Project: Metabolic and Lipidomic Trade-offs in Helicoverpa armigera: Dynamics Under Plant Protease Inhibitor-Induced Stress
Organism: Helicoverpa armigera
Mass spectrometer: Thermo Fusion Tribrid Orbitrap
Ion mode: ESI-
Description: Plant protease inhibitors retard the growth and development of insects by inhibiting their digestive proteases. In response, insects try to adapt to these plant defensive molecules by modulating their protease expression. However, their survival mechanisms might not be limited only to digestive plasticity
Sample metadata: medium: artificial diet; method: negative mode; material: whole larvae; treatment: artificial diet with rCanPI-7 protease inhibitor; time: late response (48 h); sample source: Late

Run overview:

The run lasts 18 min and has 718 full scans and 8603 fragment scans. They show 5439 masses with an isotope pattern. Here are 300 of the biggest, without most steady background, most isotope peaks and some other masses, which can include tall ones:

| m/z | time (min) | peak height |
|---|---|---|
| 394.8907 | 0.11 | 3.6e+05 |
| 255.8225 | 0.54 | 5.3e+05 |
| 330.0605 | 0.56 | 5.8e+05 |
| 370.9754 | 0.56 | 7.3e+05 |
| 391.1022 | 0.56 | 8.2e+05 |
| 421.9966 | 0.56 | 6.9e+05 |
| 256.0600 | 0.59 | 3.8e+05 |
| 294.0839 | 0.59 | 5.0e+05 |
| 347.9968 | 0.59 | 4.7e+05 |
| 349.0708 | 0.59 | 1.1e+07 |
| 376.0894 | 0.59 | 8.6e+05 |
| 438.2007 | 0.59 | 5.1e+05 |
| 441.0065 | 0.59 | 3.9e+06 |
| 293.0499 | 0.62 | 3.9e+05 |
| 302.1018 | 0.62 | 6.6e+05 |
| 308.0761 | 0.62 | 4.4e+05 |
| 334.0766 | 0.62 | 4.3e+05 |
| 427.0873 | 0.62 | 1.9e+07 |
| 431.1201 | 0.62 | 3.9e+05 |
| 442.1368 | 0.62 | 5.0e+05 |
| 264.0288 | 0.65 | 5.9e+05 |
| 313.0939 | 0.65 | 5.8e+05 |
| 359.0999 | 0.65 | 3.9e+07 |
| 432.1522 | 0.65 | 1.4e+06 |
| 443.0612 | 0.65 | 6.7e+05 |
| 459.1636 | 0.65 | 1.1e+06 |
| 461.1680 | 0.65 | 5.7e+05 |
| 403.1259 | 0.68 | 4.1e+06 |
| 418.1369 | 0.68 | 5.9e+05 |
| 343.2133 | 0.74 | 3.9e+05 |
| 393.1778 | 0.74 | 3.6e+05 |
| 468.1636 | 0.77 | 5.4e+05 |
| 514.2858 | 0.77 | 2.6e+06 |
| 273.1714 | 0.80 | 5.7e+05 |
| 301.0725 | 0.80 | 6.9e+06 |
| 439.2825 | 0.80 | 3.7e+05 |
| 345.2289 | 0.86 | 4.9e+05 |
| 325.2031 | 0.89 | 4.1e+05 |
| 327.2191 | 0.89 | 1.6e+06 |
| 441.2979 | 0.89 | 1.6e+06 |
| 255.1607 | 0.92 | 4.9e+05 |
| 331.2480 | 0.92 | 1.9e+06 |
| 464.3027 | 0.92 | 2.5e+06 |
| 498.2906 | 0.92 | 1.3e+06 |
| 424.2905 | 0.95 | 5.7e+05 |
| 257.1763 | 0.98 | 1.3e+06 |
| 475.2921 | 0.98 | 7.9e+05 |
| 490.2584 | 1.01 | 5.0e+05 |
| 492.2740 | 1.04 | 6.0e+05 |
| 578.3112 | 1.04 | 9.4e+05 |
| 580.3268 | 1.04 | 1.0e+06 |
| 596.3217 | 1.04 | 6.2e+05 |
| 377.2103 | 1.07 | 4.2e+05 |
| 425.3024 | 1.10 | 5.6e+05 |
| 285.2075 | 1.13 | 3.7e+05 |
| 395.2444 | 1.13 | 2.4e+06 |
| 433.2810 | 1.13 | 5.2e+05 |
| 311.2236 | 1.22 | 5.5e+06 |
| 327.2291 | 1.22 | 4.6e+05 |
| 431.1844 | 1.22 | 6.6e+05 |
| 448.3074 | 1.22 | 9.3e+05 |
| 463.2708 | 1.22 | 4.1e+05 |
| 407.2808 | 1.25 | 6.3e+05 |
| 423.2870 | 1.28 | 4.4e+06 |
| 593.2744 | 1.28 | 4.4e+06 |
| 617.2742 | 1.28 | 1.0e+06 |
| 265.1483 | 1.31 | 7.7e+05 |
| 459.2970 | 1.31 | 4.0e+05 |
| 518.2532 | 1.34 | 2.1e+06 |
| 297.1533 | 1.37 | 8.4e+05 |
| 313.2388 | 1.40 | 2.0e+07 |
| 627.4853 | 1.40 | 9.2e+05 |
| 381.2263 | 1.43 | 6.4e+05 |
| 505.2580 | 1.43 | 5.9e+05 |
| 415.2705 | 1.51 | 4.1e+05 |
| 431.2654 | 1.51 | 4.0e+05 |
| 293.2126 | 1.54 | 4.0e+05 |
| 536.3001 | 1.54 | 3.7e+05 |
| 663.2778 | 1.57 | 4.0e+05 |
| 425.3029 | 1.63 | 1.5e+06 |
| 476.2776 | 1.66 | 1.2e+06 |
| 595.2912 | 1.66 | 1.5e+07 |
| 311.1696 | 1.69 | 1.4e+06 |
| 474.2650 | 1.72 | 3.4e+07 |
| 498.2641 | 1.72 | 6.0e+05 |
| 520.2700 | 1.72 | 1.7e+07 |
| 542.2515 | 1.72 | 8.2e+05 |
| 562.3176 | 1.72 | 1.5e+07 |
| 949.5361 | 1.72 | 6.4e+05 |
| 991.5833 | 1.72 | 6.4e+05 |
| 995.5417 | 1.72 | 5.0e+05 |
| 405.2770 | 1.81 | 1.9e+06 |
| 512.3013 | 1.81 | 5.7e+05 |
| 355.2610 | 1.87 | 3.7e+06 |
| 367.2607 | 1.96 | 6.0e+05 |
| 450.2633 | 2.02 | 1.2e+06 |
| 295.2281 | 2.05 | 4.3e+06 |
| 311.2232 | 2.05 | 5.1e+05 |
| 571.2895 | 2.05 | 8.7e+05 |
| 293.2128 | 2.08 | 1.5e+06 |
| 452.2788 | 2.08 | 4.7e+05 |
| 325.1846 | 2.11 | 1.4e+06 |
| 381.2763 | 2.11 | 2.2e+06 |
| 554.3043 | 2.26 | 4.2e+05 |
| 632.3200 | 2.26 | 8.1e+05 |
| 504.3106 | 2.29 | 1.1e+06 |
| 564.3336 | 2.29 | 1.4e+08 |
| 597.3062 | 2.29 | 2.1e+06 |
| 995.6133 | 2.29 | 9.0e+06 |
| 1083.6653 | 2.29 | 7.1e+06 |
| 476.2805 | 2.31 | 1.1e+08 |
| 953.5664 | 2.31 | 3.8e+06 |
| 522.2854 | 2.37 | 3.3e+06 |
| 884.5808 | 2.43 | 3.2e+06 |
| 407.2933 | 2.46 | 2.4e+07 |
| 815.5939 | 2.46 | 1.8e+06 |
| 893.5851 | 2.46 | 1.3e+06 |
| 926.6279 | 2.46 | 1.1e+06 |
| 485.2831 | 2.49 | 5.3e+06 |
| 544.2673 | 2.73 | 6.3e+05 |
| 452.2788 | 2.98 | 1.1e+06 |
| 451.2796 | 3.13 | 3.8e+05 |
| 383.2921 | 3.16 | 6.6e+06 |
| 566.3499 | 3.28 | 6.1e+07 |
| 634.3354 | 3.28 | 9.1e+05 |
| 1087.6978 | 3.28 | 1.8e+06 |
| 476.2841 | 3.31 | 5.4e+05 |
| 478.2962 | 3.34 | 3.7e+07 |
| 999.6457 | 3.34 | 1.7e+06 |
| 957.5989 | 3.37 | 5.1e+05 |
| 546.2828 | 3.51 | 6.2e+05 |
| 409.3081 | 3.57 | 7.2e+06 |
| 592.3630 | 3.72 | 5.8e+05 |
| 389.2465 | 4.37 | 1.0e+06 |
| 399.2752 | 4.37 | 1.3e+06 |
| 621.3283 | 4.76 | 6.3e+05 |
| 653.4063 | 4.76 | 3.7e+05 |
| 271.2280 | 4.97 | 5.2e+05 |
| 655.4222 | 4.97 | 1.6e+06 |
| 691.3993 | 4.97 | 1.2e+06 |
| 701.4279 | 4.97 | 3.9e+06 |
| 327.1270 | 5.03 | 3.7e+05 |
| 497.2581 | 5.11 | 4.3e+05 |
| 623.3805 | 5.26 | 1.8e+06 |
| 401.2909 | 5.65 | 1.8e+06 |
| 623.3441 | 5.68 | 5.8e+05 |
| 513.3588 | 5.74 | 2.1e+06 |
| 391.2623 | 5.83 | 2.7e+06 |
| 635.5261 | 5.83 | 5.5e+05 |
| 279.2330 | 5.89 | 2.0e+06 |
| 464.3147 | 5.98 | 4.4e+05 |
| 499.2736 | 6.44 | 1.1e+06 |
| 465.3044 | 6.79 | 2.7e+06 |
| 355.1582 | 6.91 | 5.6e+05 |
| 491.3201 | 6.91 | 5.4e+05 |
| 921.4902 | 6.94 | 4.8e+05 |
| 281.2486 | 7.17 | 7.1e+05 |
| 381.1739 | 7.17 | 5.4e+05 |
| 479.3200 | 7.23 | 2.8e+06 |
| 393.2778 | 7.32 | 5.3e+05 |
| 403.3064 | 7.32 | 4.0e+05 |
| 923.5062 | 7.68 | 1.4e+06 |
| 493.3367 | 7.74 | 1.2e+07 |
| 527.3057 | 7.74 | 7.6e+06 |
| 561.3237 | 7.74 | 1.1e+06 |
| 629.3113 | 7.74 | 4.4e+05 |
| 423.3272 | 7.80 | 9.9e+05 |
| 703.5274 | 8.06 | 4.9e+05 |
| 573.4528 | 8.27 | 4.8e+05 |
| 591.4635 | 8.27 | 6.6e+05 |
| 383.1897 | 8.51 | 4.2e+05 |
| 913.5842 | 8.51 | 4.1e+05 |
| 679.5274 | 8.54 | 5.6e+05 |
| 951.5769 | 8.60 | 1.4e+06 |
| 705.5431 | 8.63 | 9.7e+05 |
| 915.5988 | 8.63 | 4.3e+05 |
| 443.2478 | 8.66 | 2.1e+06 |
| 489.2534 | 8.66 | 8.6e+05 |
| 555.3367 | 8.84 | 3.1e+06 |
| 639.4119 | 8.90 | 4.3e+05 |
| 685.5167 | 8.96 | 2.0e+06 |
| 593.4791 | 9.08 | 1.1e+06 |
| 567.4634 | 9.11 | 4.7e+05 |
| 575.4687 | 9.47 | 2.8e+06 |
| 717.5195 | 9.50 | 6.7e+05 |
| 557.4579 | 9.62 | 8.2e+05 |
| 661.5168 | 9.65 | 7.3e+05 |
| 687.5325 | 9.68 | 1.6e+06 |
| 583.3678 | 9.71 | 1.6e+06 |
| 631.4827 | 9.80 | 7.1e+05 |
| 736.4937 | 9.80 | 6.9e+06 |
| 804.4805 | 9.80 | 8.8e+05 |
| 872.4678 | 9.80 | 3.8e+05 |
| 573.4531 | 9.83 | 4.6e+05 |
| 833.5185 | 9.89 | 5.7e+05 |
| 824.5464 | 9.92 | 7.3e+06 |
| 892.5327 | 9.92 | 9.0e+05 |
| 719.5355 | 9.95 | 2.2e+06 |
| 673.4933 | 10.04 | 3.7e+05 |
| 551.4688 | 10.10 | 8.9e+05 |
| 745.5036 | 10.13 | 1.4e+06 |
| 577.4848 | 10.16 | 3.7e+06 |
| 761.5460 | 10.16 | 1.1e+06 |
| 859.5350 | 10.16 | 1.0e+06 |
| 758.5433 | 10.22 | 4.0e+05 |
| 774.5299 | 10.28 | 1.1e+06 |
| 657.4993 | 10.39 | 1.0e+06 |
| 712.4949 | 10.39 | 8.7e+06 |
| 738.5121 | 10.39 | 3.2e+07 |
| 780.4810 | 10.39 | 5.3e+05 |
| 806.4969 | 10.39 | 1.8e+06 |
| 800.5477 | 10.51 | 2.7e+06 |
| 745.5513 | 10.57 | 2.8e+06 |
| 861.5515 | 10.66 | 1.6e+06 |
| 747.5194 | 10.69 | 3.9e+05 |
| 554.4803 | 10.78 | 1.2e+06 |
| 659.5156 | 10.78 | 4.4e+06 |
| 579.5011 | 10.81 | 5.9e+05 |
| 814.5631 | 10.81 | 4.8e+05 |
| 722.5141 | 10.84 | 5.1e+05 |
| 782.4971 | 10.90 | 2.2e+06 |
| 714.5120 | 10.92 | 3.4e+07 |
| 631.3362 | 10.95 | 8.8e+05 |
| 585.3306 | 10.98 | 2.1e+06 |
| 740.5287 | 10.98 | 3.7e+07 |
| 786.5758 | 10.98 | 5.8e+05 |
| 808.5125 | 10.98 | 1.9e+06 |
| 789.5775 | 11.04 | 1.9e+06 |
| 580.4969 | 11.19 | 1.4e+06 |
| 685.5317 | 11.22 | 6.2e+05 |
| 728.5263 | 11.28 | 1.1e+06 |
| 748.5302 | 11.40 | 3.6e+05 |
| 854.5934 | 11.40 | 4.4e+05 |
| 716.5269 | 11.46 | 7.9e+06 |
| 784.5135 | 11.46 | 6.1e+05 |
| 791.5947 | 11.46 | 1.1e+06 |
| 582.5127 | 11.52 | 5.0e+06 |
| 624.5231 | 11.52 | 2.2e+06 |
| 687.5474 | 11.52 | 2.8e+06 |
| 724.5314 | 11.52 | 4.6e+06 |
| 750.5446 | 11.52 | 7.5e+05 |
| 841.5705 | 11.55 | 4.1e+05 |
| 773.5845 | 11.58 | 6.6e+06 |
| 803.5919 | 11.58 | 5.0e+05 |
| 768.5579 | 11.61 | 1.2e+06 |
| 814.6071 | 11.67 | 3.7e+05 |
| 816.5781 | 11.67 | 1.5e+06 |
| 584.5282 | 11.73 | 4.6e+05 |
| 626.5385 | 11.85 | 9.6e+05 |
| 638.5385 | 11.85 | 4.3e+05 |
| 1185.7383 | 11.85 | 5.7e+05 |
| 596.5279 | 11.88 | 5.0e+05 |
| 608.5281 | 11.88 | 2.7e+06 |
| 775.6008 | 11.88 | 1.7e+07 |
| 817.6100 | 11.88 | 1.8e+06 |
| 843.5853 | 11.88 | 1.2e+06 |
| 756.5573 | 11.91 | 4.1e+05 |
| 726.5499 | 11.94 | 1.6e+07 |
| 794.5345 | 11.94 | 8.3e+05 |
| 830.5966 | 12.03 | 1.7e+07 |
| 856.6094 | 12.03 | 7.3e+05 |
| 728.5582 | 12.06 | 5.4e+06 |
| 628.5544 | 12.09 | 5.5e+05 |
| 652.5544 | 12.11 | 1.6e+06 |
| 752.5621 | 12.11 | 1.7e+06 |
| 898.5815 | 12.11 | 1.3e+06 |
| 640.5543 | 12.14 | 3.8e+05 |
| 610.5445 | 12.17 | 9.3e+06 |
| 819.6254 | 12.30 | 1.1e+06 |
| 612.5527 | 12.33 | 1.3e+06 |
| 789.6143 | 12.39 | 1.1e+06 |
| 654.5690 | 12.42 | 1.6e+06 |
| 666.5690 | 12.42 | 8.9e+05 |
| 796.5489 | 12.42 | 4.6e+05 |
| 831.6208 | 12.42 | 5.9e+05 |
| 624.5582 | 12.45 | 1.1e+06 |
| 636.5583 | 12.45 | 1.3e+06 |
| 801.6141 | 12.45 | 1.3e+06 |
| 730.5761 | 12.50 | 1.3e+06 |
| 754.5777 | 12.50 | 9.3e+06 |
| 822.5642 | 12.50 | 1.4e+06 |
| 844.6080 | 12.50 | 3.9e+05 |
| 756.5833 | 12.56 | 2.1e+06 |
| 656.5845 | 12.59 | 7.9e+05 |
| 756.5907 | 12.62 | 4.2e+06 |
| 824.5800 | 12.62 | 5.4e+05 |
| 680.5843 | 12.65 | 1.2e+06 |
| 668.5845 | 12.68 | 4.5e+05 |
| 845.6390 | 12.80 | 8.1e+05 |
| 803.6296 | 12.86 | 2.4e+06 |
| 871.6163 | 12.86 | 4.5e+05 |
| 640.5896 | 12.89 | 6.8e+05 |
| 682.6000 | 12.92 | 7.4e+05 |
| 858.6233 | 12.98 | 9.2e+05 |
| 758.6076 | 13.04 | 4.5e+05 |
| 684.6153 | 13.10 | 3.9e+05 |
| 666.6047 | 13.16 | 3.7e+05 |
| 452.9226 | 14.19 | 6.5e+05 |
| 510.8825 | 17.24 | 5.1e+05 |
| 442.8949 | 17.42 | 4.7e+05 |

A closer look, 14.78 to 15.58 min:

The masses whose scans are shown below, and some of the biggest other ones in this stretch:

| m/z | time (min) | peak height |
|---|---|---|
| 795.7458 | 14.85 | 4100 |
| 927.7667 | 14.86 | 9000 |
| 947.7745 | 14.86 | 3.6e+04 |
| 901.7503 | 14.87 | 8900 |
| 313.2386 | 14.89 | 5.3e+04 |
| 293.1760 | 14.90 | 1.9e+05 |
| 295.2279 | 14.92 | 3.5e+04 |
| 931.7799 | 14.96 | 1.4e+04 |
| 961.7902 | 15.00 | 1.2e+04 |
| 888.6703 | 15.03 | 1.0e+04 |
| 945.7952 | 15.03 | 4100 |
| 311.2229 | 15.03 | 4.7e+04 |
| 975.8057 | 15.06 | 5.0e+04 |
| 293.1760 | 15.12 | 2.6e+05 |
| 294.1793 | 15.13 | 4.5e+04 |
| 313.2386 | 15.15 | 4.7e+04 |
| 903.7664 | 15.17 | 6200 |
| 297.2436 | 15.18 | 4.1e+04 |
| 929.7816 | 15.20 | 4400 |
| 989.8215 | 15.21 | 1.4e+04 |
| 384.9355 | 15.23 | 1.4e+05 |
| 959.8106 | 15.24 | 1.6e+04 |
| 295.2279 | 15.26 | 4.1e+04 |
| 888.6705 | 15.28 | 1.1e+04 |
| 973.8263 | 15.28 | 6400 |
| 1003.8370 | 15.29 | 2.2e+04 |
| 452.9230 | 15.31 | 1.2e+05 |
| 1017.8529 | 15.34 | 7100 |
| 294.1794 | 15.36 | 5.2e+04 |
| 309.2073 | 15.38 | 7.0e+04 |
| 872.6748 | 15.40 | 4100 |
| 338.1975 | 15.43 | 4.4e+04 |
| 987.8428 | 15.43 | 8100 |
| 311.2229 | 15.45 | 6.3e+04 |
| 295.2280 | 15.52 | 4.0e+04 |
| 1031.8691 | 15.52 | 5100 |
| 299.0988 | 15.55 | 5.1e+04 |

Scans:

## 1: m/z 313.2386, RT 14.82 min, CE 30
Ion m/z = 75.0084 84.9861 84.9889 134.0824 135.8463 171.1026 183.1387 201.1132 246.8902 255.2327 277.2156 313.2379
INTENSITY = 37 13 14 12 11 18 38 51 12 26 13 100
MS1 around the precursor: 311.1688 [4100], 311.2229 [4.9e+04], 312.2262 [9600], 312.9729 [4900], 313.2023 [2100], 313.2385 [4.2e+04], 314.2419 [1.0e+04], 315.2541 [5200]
The ion is C18H33O4-. Confidence 0.91. Class: Fatty Acyls.
Peak assignments: 313.2379 = C18H33O4- (precursor); 277.2156 = C18H29O2- loss of 2 H2O; 255.2327 = C16H31O2- loss of C2H2O2; 201.1132 = C10H17O4- loss of C8H16; 183.1387 = C11H19O2- loss of C7H14O2; 171.1026 = C9H15O3- loss of C9H18O; 75.0084 = C2H3O3-

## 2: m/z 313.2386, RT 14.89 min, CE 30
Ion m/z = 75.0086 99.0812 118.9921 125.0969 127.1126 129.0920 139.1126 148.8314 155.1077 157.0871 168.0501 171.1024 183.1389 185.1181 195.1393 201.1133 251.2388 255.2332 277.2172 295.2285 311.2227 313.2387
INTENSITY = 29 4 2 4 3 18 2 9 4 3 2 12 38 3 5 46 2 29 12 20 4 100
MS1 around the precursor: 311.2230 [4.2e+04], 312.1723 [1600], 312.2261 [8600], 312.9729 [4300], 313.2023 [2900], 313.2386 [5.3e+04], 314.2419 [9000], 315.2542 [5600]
The ion is C18H33O4-. Confidence 1.00. Class: Fatty Acyls.
Peak assignments: 313.2387 = C18H33O4- (precursor); 295.2285 = C18H31O3- loss of H2O; 277.2172 = C18H29O2- loss of 2 H2O; 255.2332 = C16H31O2- loss of C2H2O2; 251.2388 = C17H31O- loss of CH2O3; 201.1133 = C10H17O4- loss of C8H16; 195.1393 = C12H19O2- loss of C6H14O2; 185.1181 = C10H17O3- loss of C8H16O; 183.1389 = C11H19O2- loss of C7H14O2; 171.1024 = C9H15O3- loss of C9H18O; 157.0871 = C8H13O3- loss of C10H20O; 155.1077 = C9H15O2- loss of C9H18O2; 139.1126 = C9H15O- loss of C9H18O3; 129.0920 = C7H13O2- loss of C11H20O2; 127.1126 = C8H15O- loss of C10H18O3; 125.0969 = C8H13O- loss of C10H20O3; 99.0812 = C6H11O-; 75.0086 = C2H3O3-

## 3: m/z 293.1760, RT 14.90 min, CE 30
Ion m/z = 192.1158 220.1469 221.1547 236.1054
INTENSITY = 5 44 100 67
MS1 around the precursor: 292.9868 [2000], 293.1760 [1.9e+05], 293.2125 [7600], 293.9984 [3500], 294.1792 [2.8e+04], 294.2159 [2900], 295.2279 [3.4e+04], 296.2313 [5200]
Likely formula C17H26O4 ([M-H]-, ion C17H25O4-). Confidence 0.98.
Ranked candidates for C17H26O4 [M-H]-: CC(C)(C)C1=CC(O)(CCC(=O)O)C=C(C(C)(C)C)C1=O, p=0.36; CCOC(=O)C1=CC(O)(C(C)(C)C)C(=O)C(C(C)(C)C)=C1, p=0.04; (3,5-ditert-butyl-4-hydroxyphenyl) 3-hydroxypropanoate, CC(C)(C)c1cc(OC(=O)CCO)cc(C(C)(C)C)c1O, p=0.04; other, p=0.56
Peak assignments: 236.1054 = C13H16O4-•; 221.1547 = C14H21O2- loss of C3H4O2; 220.1469 = C14H20O2-•

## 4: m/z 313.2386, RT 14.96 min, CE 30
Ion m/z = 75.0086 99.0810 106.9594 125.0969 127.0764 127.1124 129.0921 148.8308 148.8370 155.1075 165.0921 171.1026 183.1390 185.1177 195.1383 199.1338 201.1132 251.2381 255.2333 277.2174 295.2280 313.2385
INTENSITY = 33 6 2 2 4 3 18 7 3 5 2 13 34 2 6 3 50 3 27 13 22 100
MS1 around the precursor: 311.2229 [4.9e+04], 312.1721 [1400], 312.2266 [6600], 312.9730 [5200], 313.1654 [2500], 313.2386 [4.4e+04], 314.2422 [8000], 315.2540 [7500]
The ion is C18H33O4-. Confidence 1.00. Class: Fatty Acyls.
Peak assignments: 313.2385 = C18H33O4- (precursor); 295.2280 = C18H31O3- loss of H2O; 277.2174 = C18H29O2- loss of 2 H2O; 255.2333 = C16H31O2- loss of C2H2O2; 251.2381 = C17H31O- loss of CH2O3; 201.1132 = C10H17O4- loss of C8H16; 199.1338 = C11H19O3- loss of C7H14O; 195.1383 = C12H19O2- loss of C6H14O2; 185.1177 = C10H17O3- loss of C8H16O; 183.1390 = C11H19O2- loss of C7H14O2; 171.1026 = C9H15O3- loss of C9H18O; 165.0921 = C10H13O2-; 155.1075 = C9H15O2- loss of C9H18O2; 129.0921 = C7H13O2- loss of C11H20O2; 127.1124 = C8H15O- loss of C10H18O3; 127.0764 = C7H11O2- loss of C11H22O2; 125.0969 = C8H13O- loss of C10H20O3; 99.0810 = C6H11O-; 75.0086 = C2H3O3-

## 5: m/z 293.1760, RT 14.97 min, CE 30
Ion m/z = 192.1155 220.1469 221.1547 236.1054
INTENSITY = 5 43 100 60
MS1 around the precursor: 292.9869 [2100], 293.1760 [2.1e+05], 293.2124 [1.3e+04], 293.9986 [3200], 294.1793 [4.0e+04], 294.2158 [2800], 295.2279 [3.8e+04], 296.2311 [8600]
Likely formula C17H26O4 ([M-H]-, ion C17H25O4-). Confidence 0.97.
Ranked candidates for C17H26O4 [M-H]-: CC(C)(C)C1=CC(O)(CCC(=O)O)C=C(C(C)(C)C)C1=O, p=0.36; CCOC(=O)C1=CC(O)(C(C)(C)C)C(=O)C(C(C)(C)C)=C1, p=0.04; (3,5-ditert-butyl-4-hydroxyphenyl) 3-hydroxypropanoate, CC(C)(C)c1cc(OC(=O)CCO)cc(C(C)(C)C)c1O, p=0.04; other, p=0.56
Peak assignments: 236.1054 = C13H16O4-•; 221.1547 = C14H21O2- loss of C3H4O2; 220.1469 = C14H20O2-•

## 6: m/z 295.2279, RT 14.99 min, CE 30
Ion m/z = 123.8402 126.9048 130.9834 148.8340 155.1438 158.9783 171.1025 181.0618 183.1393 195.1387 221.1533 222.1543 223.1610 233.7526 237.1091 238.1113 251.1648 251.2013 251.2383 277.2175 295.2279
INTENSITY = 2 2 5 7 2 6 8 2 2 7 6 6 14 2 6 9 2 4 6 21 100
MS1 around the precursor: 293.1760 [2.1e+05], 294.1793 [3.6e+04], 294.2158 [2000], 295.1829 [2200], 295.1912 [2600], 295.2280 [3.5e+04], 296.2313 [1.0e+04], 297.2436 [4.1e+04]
The ion is C18H31O3-. Confidence 0.97. Class: Fatty Acyls.
Peak assignments: 295.2279 = C18H31O3- (precursor); 277.2175 = C18H29O2- loss of H2O; 251.2383 = C17H31O- loss of CO2; 251.2013 = C16H27O2- loss of C2H4O; 251.1648 = C15H23O3- loss of C3H8; 221.1533 = C14H21O2- loss of C4H10O; 195.1387 = C12H19O2- loss of C6H12O; 183.1393 = C11H19O2- loss of C7H12O; 171.1025 = C9H15O3- loss of C9H16; 155.1438 = C10H19O- loss of C8H12O2

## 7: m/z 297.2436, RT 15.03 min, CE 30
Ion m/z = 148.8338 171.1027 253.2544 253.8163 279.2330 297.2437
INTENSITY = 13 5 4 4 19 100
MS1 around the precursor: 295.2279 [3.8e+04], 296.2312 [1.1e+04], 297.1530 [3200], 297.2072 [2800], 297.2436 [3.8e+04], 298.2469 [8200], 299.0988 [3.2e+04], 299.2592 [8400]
The ion is C18H33O3-. Confidence 1.00. Class: Fatty Acyls.
Peak assignments: 297.2437 = C18H33O3- (precursor); 279.2330 = C18H31O2- loss of H2O; 253.2544 = C17H33O- loss of CO2; 171.1027 = C9H15O3- loss of C9H18

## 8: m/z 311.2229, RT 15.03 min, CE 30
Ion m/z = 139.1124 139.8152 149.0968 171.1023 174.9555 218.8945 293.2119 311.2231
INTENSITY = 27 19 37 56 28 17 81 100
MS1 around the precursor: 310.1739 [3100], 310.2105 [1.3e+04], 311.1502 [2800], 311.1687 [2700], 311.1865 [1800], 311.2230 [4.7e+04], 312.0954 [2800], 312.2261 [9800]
The ion is C18H31O4-. Confidence 1.00.
Peak assignments: 311.2231 = C18H31O4- (precursor); 293.2119 = C18H29O3- loss of H2O; 171.1023 = C9H15O3- loss of C9H16O; 149.0968 = C10H13O- loss of C8H18O3; 139.1124 = C9H15O- loss of C9H16O3

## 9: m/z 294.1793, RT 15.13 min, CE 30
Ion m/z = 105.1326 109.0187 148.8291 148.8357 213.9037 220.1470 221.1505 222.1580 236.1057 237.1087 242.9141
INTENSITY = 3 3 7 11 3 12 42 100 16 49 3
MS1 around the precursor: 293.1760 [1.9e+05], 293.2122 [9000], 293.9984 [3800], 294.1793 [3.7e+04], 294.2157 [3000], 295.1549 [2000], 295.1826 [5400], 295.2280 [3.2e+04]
The ion is C17H25O4-. The selected precursor is its M+1 isotope peak.

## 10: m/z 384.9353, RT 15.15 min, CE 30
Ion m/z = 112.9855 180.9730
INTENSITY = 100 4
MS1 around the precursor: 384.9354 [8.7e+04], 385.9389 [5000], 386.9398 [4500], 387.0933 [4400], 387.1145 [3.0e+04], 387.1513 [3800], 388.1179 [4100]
Likely salt cluster ion: C6O6F9Na2-. Confidence 0.96.

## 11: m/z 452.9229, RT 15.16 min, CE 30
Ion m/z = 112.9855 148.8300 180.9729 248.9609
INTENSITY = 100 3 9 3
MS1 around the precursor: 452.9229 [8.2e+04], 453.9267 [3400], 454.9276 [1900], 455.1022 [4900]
Likely salt cluster ion: C7H7O14Na6-. Confidence 0.96.

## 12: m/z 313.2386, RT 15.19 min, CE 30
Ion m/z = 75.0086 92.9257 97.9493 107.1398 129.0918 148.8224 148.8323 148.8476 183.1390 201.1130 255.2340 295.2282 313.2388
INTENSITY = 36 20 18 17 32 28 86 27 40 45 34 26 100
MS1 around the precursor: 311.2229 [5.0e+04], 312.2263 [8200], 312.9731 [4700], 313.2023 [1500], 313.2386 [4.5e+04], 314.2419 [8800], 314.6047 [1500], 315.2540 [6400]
The ion is C18H33O4-. This scan alone may not settle the call. Confidence 0.95.
Peak assignments: 313.2388 = C18H33O4- (precursor); 295.2282 = C18H31O3- loss of H2O; 255.2340 = C16H31O2- loss of C2H2O2; 201.1130 = C10H17O4- loss of C8H16; 183.1390 = C11H19O2- loss of C7H14O2; 129.0918 = C7H13O2- loss of C11H20O2; 75.0086 = C2H3O3-

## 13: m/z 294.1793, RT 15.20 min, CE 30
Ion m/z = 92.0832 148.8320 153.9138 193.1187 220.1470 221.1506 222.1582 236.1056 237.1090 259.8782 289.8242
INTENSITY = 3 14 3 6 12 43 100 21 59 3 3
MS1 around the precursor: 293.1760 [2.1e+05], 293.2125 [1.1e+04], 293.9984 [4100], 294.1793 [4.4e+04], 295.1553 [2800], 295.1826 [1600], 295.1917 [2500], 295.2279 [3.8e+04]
The ion is C17H25O4-. The selected precursor is its M+1 isotope peak.

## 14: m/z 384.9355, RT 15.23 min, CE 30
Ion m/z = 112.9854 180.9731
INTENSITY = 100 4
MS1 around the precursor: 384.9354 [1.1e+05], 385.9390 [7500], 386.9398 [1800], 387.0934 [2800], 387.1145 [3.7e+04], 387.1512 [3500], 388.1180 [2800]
Likely salt cluster ion: C6O6F9Na2-. Confidence 0.96.

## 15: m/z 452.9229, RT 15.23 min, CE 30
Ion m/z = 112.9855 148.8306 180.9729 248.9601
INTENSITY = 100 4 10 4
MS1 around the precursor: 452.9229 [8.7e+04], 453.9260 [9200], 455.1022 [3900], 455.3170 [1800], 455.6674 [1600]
Likely salt cluster ion: C7H7O14Na6-. Confidence 0.96.

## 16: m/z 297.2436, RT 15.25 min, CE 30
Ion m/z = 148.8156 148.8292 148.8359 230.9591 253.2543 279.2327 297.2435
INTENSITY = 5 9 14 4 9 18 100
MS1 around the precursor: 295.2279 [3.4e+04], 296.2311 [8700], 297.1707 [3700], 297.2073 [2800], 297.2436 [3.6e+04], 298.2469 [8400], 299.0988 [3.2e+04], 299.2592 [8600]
The ion is C18H33O3-. This scan alone may not settle the call.

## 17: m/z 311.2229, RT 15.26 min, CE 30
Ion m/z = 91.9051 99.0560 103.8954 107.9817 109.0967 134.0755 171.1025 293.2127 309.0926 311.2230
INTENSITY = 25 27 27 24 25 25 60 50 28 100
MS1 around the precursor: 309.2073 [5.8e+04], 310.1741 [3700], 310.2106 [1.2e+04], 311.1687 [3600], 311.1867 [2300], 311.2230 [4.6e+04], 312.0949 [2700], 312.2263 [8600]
The ion is C18H31O4-.

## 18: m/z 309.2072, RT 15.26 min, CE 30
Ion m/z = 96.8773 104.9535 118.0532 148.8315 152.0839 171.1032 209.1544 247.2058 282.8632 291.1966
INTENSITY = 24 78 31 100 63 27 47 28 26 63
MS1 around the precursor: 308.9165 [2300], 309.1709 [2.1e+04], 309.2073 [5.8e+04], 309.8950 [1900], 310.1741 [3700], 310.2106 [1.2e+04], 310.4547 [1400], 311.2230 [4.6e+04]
The ion is C18H29O4-. Some main peaks are unassigned, so the spectrum may be mixed.

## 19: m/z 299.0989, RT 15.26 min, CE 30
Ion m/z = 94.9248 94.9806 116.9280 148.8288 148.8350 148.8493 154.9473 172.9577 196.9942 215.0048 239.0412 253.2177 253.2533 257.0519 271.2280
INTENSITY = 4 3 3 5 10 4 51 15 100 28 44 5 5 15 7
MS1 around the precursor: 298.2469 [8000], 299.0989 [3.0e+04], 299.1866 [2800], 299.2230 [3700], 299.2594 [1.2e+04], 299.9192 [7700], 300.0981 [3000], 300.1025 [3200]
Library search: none. Formula candidates: C16H21Cl2O-, score 0.08. Mass differences fit C3H6 to 257.0519.

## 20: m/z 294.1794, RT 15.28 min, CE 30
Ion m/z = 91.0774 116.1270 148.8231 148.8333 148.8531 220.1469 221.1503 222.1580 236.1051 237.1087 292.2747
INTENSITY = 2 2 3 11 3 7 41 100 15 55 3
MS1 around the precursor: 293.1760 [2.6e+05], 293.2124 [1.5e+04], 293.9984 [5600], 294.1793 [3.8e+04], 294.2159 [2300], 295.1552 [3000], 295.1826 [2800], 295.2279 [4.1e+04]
The ion is C17H25O4-. The selected precursor is its M+1 isotope peak.

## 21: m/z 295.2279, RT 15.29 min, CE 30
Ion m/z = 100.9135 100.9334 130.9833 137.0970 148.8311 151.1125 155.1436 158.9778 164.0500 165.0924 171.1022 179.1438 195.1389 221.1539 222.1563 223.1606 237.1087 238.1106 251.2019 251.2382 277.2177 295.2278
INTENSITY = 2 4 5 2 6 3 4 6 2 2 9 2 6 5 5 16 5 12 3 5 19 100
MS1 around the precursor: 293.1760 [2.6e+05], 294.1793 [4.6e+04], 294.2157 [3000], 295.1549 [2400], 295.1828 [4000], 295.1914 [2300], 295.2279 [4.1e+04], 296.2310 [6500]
The ion is C18H31O3-.

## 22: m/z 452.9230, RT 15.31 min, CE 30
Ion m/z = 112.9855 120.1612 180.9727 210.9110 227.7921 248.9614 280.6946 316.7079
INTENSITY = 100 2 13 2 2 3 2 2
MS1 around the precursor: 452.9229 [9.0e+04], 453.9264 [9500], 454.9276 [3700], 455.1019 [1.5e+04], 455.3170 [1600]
Reads as inorganic or metal-containing ion. Confidence 0.80.

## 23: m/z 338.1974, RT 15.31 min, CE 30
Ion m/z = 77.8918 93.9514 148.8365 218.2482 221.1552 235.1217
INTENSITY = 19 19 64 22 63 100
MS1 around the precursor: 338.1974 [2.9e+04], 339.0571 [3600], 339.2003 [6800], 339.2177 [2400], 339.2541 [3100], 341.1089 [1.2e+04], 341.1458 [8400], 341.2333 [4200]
Tentative composition C18H28NO5-. This scan alone may not settle the call.

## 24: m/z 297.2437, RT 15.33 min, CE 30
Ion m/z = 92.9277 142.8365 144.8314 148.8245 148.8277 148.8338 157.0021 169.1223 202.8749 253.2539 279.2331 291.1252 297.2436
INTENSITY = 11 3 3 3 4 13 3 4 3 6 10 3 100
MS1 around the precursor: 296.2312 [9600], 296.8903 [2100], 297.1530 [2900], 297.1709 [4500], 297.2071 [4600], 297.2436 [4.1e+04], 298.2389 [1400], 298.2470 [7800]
The ion is C18H33O3-.

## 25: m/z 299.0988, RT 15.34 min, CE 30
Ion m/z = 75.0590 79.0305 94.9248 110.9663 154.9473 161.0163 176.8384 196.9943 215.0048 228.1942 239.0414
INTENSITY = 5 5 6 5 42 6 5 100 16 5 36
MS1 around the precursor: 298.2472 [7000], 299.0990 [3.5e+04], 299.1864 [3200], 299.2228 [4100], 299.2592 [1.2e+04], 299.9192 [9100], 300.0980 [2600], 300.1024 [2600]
Tentative composition C10H19O10-. This scan alone may not settle the call. Confidence 0.72.
Peak assignments: 239.0414 = C7H11O9- loss of C3H8O

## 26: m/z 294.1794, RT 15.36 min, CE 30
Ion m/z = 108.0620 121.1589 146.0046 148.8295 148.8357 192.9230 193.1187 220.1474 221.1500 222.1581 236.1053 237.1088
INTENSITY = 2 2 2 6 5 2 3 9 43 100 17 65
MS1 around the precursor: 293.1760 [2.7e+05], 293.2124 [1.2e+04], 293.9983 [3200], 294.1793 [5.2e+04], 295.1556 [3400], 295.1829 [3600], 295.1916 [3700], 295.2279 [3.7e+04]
The ion is C17H25O4-. The selected precursor is its M+1 isotope peak.

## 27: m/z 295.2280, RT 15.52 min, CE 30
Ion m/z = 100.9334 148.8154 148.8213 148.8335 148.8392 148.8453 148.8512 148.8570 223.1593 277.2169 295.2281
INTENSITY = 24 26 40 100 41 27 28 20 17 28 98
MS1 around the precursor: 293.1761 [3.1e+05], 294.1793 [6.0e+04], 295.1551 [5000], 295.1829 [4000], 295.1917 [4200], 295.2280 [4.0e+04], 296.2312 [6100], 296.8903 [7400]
Tentative composition C18H31O3-. Some main peaks are unassigned, so the spectrum may be mixed.

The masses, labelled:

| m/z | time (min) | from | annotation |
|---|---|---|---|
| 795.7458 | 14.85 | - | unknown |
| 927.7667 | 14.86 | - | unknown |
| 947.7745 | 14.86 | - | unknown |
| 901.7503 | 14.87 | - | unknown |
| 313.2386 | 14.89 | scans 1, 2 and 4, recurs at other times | C18H33O4- (perhaps background, or a peak's tail) |
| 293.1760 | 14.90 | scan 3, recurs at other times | probably C17H26O4 [M-H]- (perhaps background, or a peak's tail) |
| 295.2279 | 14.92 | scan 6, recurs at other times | C18H31O3- (perhaps background, or a peak's tail) |
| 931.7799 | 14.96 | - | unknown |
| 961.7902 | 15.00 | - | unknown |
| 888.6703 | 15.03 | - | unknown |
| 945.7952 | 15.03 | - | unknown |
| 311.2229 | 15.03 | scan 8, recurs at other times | C18H31O4- (perhaps background, or a peak's tail) |
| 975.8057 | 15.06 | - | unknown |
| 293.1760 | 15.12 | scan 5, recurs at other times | probably C17H26O4 [M-H]- (perhaps background, or a peak's tail) |
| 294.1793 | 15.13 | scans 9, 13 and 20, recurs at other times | perhaps an isotope peak of C17H25O4- (perhaps background, or a peak's tail) |
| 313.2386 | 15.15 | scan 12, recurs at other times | probably C18H33O4- (perhaps background, or a peak's tail) |
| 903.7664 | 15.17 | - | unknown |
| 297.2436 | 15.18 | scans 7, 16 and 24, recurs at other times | C18H33O3- (perhaps background, or a peak's tail) |
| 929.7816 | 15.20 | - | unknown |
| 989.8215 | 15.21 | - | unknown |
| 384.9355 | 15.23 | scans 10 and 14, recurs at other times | probably a salt cluster ion (perhaps background, or a peak's tail) |
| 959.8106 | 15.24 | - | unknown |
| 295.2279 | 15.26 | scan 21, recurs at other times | probably C18H31O3- (perhaps background, or a peak's tail) |
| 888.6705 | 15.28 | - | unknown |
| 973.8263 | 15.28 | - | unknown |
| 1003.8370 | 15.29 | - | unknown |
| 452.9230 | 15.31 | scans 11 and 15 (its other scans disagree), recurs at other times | probably a salt cluster ion (perhaps background, or a peak's tail) |
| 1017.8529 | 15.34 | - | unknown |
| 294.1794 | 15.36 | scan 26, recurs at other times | perhaps an isotope peak of C17H25O4- (perhaps background, or a peak's tail) |
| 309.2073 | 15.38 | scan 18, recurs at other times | probably C18H29O4- (the spectrum may be mixed) (perhaps background, or a peak's tail) |
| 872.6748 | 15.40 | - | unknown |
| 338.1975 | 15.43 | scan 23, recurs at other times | tentatively C18H28NO5- (perhaps background, or a peak's tail) |
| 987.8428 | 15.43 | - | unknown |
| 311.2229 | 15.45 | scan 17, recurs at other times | probably C18H31O4- (perhaps background, or a peak's tail) |
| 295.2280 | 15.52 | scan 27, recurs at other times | tentatively C18H31O3- (the spectrum may be mixed) (perhaps background, or a peak's tail) |
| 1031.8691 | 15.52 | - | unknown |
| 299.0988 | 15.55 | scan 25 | tentatively C10H19O10- |